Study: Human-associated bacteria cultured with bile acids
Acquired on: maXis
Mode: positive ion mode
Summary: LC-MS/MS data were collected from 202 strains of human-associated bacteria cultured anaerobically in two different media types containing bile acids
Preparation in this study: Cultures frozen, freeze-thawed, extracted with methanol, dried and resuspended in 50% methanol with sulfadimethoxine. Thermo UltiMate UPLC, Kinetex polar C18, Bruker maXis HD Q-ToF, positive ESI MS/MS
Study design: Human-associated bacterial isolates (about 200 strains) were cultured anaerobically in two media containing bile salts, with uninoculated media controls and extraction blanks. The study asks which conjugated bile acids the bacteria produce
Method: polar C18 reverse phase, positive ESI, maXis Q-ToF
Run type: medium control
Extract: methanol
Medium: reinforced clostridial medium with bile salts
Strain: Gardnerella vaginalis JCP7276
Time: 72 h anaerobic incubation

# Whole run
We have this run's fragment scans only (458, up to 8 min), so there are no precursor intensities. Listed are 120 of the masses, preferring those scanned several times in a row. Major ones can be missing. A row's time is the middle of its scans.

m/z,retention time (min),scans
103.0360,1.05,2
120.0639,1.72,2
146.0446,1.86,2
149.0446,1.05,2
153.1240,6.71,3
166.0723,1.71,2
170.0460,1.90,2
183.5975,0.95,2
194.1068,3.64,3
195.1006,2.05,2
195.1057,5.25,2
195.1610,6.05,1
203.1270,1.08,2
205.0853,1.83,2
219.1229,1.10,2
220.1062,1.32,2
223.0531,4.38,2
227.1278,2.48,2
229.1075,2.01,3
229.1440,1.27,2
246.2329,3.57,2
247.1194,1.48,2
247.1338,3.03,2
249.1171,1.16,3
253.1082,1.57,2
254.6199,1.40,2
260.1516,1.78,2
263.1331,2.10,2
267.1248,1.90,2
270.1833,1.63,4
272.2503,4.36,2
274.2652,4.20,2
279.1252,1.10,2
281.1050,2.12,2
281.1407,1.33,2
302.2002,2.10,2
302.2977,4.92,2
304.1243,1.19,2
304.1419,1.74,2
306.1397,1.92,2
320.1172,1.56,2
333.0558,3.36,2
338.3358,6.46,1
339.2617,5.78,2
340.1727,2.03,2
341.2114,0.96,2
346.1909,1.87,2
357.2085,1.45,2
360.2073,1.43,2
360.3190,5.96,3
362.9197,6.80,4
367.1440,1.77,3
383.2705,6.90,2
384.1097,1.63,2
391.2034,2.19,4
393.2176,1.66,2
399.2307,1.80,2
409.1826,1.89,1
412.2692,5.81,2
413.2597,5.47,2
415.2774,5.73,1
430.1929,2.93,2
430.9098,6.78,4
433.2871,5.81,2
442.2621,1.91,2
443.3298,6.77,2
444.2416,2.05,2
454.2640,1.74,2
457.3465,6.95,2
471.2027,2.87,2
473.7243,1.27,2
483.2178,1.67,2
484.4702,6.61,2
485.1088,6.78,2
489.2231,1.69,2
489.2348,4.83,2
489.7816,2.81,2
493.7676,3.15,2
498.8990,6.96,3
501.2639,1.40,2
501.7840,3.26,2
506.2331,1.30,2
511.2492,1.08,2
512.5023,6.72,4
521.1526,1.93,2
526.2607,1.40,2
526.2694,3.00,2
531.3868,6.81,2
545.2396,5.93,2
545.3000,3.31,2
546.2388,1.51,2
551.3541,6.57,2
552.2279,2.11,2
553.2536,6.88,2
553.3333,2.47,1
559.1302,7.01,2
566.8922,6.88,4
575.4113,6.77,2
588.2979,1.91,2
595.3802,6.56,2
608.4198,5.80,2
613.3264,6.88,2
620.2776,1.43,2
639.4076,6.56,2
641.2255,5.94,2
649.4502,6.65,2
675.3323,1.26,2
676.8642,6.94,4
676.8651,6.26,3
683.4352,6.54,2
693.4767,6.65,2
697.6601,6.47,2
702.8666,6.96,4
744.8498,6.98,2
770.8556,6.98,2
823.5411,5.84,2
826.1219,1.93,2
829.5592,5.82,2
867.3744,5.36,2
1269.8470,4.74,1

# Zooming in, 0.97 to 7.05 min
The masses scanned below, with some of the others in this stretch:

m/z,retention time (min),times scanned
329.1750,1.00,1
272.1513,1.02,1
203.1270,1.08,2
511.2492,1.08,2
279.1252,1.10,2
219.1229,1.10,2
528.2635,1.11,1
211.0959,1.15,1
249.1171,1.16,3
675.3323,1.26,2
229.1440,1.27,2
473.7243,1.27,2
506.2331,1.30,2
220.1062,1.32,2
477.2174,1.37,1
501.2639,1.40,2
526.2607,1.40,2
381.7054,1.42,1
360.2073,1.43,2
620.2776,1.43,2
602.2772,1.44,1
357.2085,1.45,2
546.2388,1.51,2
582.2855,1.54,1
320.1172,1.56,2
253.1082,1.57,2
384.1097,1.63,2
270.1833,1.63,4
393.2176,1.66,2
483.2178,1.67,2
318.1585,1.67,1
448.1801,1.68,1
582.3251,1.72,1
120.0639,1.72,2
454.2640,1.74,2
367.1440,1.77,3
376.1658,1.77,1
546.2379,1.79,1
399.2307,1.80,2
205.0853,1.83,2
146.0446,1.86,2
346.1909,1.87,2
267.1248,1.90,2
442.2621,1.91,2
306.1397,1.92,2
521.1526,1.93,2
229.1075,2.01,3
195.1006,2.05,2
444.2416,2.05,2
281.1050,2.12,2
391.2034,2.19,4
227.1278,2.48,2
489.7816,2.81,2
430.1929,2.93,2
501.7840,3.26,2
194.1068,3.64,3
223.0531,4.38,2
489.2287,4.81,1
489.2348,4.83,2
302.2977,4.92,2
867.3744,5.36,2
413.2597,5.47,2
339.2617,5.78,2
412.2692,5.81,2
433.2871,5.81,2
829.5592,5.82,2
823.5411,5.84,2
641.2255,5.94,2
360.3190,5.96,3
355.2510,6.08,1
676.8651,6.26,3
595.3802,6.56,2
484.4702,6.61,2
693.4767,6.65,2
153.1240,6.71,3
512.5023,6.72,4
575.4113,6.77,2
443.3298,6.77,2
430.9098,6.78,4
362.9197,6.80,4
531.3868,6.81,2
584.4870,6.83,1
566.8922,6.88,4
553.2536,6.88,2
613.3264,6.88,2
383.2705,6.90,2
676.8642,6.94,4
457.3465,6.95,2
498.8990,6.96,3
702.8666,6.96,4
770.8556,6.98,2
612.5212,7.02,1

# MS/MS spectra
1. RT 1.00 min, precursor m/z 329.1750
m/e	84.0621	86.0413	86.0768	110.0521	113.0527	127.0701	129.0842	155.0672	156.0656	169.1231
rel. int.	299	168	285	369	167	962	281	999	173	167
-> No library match. No confident formula. Small ions: 169.1231 C10H17O2+.

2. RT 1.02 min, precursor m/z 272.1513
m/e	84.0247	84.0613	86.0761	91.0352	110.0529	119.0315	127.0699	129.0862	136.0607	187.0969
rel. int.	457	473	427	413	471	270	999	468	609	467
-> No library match. No confident formula.

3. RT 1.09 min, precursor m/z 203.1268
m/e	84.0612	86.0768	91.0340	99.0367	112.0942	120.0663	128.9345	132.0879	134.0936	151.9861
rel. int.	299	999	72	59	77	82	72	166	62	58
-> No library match. No confident formula.

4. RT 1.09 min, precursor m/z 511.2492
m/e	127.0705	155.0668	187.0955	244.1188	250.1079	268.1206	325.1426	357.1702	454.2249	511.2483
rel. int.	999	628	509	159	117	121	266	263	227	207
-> Tentative composition C22H35N6O8+. A better scan would help confirm this. Estimated probability 0.62.
Candidates for C22H34N6O8 [M+H]+, with the chance of each:
0.19 CC(NC(=O)C1CCCN1C(=O)CNC(=O)C1CC(O)CN1C(=O)C1CCCN1C(=O)CN)C(=O)O
0.81 none of these

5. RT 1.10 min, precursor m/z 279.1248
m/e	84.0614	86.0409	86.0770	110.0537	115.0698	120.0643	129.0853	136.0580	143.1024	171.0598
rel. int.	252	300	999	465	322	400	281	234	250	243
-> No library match. No confident formula.

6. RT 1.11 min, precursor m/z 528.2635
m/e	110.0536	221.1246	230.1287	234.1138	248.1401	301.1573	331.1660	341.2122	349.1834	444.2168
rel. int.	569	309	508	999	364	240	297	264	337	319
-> Tentative composition C23H38N5O9+. A better scan would help confirm this. Estimated probability 0.56.
Fragment ions:
331.1660: C18H23N2O4+
248.1401: C13H18N3O2+
234.1138: C13H16NO3+
230.1287: C13H16N3O+
221.1246: C7H17N4O4+

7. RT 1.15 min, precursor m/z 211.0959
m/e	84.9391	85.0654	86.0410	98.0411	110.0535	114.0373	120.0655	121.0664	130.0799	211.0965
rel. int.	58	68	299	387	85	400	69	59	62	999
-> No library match. No confident formula. Small ions: 85.0654 C5H9O+.

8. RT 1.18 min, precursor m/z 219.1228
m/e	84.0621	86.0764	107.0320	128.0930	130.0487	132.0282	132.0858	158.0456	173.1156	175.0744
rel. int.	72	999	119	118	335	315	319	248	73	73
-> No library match. No confident formula.

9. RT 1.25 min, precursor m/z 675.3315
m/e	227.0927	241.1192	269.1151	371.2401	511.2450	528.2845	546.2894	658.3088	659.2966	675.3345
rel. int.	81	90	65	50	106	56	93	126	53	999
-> C27H47N8O12+; most likely C27H46N8O12 as [M+H]+. No structure assigned. A better scan would help confirm this. Estimated probability 0.73.
Candidates for C27H46N8O12 [M+H]+, with the chance of each:
0.12 CC(C)CC(NC(=O)C(CCC(=O)O)NC(=O)C(N)CCCN=C(N)N)C(=O)NC(CCC(=O)O)C(=O)NC(CCC(=O)O)C(=O)O
0.03 CCC(C)C(NC(=O)C(CCC(=O)O)NC(=O)C(N)CCCNC(=N)N)C(=O)NC(CCC(=O)O)C(=O)NC(CCC(=O)O)C(=O)O (in silico)
0.85 none of these
Fragment ions:
675.3345: C27H47N8O12+ (precursor)
659.2966: C26H43N8O12+
546.2894: C22H40N7O9+
528.2845: C20H42N5O11+
511.2450: C17H35N8O10+
269.1151: C13H13N6O+

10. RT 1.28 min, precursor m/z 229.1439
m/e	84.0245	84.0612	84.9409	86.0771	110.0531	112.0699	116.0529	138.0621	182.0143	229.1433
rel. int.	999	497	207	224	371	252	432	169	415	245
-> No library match. No confident formula.

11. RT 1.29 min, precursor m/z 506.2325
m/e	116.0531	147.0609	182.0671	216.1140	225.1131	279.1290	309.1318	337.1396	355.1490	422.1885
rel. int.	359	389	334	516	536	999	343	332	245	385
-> Tentative composition C21H36N3O11+. A better scan would help confirm this.

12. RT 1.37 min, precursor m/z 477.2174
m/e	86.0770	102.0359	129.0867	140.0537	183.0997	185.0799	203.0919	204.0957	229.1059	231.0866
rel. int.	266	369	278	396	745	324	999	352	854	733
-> C19H33N4O10+; most likely C19H32N4O10 as [M+H]+. No structure assigned. A better scan would help confirm this. Estimated probability 0.86.
Fragment ions:
185.0799: C9H13O4+
183.0997: C8H13N3O2+•

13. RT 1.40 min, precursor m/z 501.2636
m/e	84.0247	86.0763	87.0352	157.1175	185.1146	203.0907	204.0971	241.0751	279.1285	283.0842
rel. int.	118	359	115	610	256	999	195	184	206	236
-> Tentative composition C21H37N6O8+. A better scan would help confirm this. Estimated probability 0.62.
Fragment ions:
279.1285: C9H19N4O6+
241.0751: C17H9N2+
204.0971: C7H14N3O4+
203.0907: C9H15O5+
185.1146: C6H13N6O+

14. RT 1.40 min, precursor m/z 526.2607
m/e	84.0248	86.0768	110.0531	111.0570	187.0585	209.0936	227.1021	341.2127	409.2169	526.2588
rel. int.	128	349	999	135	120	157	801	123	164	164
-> Ion formula C22H36N7O8+; adduct and structure open. A better scan would help confirm this. Estimated probability 0.91.
Fragment ions:
526.2588: C22H36N7O8+ (precursor)
341.2127: C11H29N6O6+
227.1021: C10H15N2O4+
209.0936: C13H11N3+•

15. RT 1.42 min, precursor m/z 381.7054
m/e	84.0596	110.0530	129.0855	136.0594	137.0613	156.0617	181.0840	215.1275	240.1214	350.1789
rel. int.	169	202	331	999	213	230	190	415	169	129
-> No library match. No confident formula.

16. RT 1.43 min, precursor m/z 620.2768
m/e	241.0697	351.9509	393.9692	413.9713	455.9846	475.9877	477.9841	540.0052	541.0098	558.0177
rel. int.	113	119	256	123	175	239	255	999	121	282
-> Ion formula C25H42N5O13+; adduct and structure open. A better scan would help confirm this. Much of the strong signal is not assigned to this ion.

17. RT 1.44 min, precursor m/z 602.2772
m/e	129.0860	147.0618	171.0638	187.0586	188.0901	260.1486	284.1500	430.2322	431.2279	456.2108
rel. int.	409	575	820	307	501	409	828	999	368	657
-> C24H40N7O11+; most likely C24H39N7O11 as [M+H]+. No structure assigned. A better scan would help confirm this. Estimated probability 0.89.
Fragment ions:
260.1486: C12H22NO5+
187.0586: C6H9N3O4+•
171.0638: C6H9N3O3+•

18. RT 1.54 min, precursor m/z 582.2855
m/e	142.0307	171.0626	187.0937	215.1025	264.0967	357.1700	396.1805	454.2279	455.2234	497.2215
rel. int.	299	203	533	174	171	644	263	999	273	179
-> Tentative composition C25H40N7O9+. A better scan would help confirm this. Estimated probability 0.68.
Candidates for C25H39N7O9 [M+H]+, with the chance of each:
0.10 CC(N)C(=O)NCC(=O)N1CCCC1C(=O)N1CC(O)CC1C(=O)NCC(=O)N1CCCC1C(=O)NC(C)C(=O)O (in silico)
0.90 none of these
Fragment ions:
497.2215: C22H33N4O9+
455.2234: C19H31N6O7+
215.1025: C9H15N2O4+

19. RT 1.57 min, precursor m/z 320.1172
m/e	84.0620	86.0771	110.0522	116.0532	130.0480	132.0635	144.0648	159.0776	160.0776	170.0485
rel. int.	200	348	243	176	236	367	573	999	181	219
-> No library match. No confident formula. Small ions: 144.0648 C6H10NO3+.

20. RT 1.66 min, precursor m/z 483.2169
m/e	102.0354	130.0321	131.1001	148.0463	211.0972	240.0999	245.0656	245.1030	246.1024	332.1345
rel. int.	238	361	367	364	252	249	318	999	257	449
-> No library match. No confident formula.

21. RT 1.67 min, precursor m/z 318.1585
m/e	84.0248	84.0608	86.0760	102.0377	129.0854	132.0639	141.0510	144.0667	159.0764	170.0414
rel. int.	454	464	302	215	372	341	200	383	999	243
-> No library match. No confident formula. Small ions: 159.0764 C6H11N2O3+.

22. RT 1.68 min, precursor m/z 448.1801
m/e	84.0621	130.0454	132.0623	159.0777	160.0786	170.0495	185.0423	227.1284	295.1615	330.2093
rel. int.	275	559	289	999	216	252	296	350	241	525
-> Tentative composition C20H26N5O7+. A better scan would help confirm this.

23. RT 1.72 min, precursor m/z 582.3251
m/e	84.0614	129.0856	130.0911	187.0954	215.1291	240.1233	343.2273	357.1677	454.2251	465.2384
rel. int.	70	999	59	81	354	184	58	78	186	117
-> Ion formula C26H44N7O8+; adduct and structure open. A better scan would help confirm this.

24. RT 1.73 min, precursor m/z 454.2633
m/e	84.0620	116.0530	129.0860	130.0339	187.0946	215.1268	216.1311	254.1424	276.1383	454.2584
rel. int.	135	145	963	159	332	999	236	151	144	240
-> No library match. No confident formula.

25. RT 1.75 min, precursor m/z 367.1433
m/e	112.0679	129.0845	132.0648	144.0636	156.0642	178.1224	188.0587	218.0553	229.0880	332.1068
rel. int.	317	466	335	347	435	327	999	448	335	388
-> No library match. No confident formula. Precursor loses H2O + NH3 to 332.1068. Small ions: 132.0648 C5H10NO3+.

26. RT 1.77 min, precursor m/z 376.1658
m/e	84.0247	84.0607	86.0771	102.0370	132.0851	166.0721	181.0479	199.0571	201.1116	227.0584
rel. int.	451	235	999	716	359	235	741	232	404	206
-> Tentative composition C19H23FN3O4+. A better scan would help confirm this.

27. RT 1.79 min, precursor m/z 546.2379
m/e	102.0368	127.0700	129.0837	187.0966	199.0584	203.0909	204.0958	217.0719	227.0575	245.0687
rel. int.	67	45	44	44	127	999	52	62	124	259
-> C22H36N5O11+; most likely C22H35N5O11 as [M+H]+. No structure assigned. A better scan would help confirm this. Estimated probability 0.75.
Candidates for C22H35N5O11 [M+H]+, with the chance of each:
0.07 CC(C)C(NC(=O)C(CC(=O)O)NC(=O)C(N)CCC(=O)O)C(=O)N1CCCC1C(=O)NC(CO)C(=O)O (in silico)
0.05 CC(C)C(NC(=O)C(CCC(=O)O)NC(=O)C(N)CC(=O)O)C(=O)N1CCCC1C(=O)NC(CO)C(=O)O (in silico)
0.88 none of these
Fragment ions:
203.0909: C9H15O5+
199.0584: C7H9N3O4+•
187.0966: C9H15O4+

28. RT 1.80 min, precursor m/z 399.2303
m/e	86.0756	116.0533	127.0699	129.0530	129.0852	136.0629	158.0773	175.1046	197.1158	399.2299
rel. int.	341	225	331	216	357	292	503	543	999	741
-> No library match. No confident formula.

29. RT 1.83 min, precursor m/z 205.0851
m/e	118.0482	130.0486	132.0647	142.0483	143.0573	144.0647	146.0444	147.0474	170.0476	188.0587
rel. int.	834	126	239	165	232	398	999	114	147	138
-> Tentative composition C12H13O3+. This spectrum alone may not be enough to confirm it. Much of the strong signal is not assigned to this ion.

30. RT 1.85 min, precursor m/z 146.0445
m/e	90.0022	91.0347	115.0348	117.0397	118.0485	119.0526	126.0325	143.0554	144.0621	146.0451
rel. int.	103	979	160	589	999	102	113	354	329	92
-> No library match. No confident formula. Precursor loses CO to 118.0485.

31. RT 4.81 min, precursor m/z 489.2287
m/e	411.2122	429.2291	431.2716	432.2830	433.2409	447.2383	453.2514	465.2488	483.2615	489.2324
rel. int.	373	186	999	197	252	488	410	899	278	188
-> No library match. No confident formula. Precursor loses HCl to 453.2514.

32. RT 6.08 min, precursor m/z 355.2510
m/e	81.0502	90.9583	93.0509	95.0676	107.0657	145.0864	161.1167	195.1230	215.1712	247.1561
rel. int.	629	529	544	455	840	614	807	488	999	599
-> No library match. No confident formula. Small ions: 145.0864 C7H13O3+.

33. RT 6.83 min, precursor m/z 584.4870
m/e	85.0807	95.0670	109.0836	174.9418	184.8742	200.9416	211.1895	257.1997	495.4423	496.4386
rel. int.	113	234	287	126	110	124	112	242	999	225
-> Tentative composition C34H66NO6+. Estimated probability 0.80.
Fragment ions:
496.4386: C30H58NO4+
495.4423: C31H59O4+

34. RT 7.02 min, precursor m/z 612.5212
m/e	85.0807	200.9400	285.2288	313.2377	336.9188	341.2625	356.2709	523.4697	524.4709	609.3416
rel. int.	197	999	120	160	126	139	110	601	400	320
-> Tentative composition C36H70NO6+. Much of the strong signal is not assigned to this ion.

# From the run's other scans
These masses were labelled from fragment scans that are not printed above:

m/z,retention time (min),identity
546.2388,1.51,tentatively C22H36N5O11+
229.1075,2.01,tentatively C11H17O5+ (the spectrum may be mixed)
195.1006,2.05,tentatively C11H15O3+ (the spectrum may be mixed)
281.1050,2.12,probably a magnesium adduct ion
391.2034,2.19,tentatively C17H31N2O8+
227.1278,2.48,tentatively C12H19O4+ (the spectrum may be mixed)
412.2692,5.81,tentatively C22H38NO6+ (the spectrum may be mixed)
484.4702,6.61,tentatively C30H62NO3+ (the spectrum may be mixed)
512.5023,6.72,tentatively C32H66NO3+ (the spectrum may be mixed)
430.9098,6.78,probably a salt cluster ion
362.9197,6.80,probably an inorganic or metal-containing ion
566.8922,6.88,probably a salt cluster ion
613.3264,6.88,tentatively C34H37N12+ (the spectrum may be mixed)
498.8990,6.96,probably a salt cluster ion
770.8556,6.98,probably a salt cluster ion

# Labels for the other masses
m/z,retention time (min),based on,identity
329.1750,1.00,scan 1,unassigned
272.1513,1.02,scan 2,unassigned
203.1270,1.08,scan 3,unassigned
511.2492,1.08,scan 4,tentatively C22H35N6O8+
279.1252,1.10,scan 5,unassigned
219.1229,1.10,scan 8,unassigned
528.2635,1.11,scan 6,tentatively C23H38N5O9+
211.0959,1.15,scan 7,unassigned
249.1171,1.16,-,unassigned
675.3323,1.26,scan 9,probably C27H46N8O12 [M+H]+
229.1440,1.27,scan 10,unassigned
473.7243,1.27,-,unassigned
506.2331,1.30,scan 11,tentatively C21H36N3O11+
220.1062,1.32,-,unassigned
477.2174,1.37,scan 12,probably C19H32N4O10 [M+H]+
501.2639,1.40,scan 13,tentatively C21H37N6O8+
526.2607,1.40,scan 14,probably C22H36N7O8+
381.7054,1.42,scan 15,unassigned
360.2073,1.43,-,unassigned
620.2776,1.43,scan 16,probably C25H42N5O13+ (the spectrum may be mixed)
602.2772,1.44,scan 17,probably C24H39N7O11 [M+H]+
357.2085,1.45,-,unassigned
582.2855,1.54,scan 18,tentatively C25H40N7O9+
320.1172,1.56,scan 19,unassigned
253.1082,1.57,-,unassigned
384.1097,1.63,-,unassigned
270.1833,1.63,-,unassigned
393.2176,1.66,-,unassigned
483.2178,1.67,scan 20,unassigned
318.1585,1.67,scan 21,unassigned
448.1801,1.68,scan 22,tentatively C20H26N5O7+
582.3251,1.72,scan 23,probably C26H44N7O8+
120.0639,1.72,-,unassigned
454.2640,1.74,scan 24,unassigned
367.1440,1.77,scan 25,unassigned
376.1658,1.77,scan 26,tentatively C19H23FN3O4+
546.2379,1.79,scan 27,probably C22H35N5O11 [M+H]+
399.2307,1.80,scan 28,unassigned
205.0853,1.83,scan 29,tentatively C12H13O3+ (the spectrum may be mixed)
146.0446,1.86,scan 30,unassigned
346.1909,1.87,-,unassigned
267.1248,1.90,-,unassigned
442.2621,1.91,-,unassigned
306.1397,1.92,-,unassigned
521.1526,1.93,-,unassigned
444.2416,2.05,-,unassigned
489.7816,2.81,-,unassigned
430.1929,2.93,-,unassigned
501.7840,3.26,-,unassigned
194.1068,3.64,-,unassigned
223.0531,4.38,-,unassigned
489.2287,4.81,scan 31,unassigned
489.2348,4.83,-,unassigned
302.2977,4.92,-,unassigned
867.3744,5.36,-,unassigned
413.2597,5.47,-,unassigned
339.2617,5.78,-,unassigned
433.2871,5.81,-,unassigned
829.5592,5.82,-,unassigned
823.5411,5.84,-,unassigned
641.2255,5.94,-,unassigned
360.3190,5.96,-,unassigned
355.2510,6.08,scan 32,unassigned
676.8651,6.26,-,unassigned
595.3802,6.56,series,"likely a PEG-type polymer or detergent, in a series with steps of C2H4O"
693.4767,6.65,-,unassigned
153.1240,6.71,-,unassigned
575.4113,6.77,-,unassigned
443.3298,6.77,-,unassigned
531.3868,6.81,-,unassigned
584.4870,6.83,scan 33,tentatively C34H66NO6+
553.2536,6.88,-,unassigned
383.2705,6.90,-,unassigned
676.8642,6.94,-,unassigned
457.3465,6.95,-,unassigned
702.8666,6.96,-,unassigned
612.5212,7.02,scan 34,tentatively C36H70NO6+ (the spectrum may be mixed)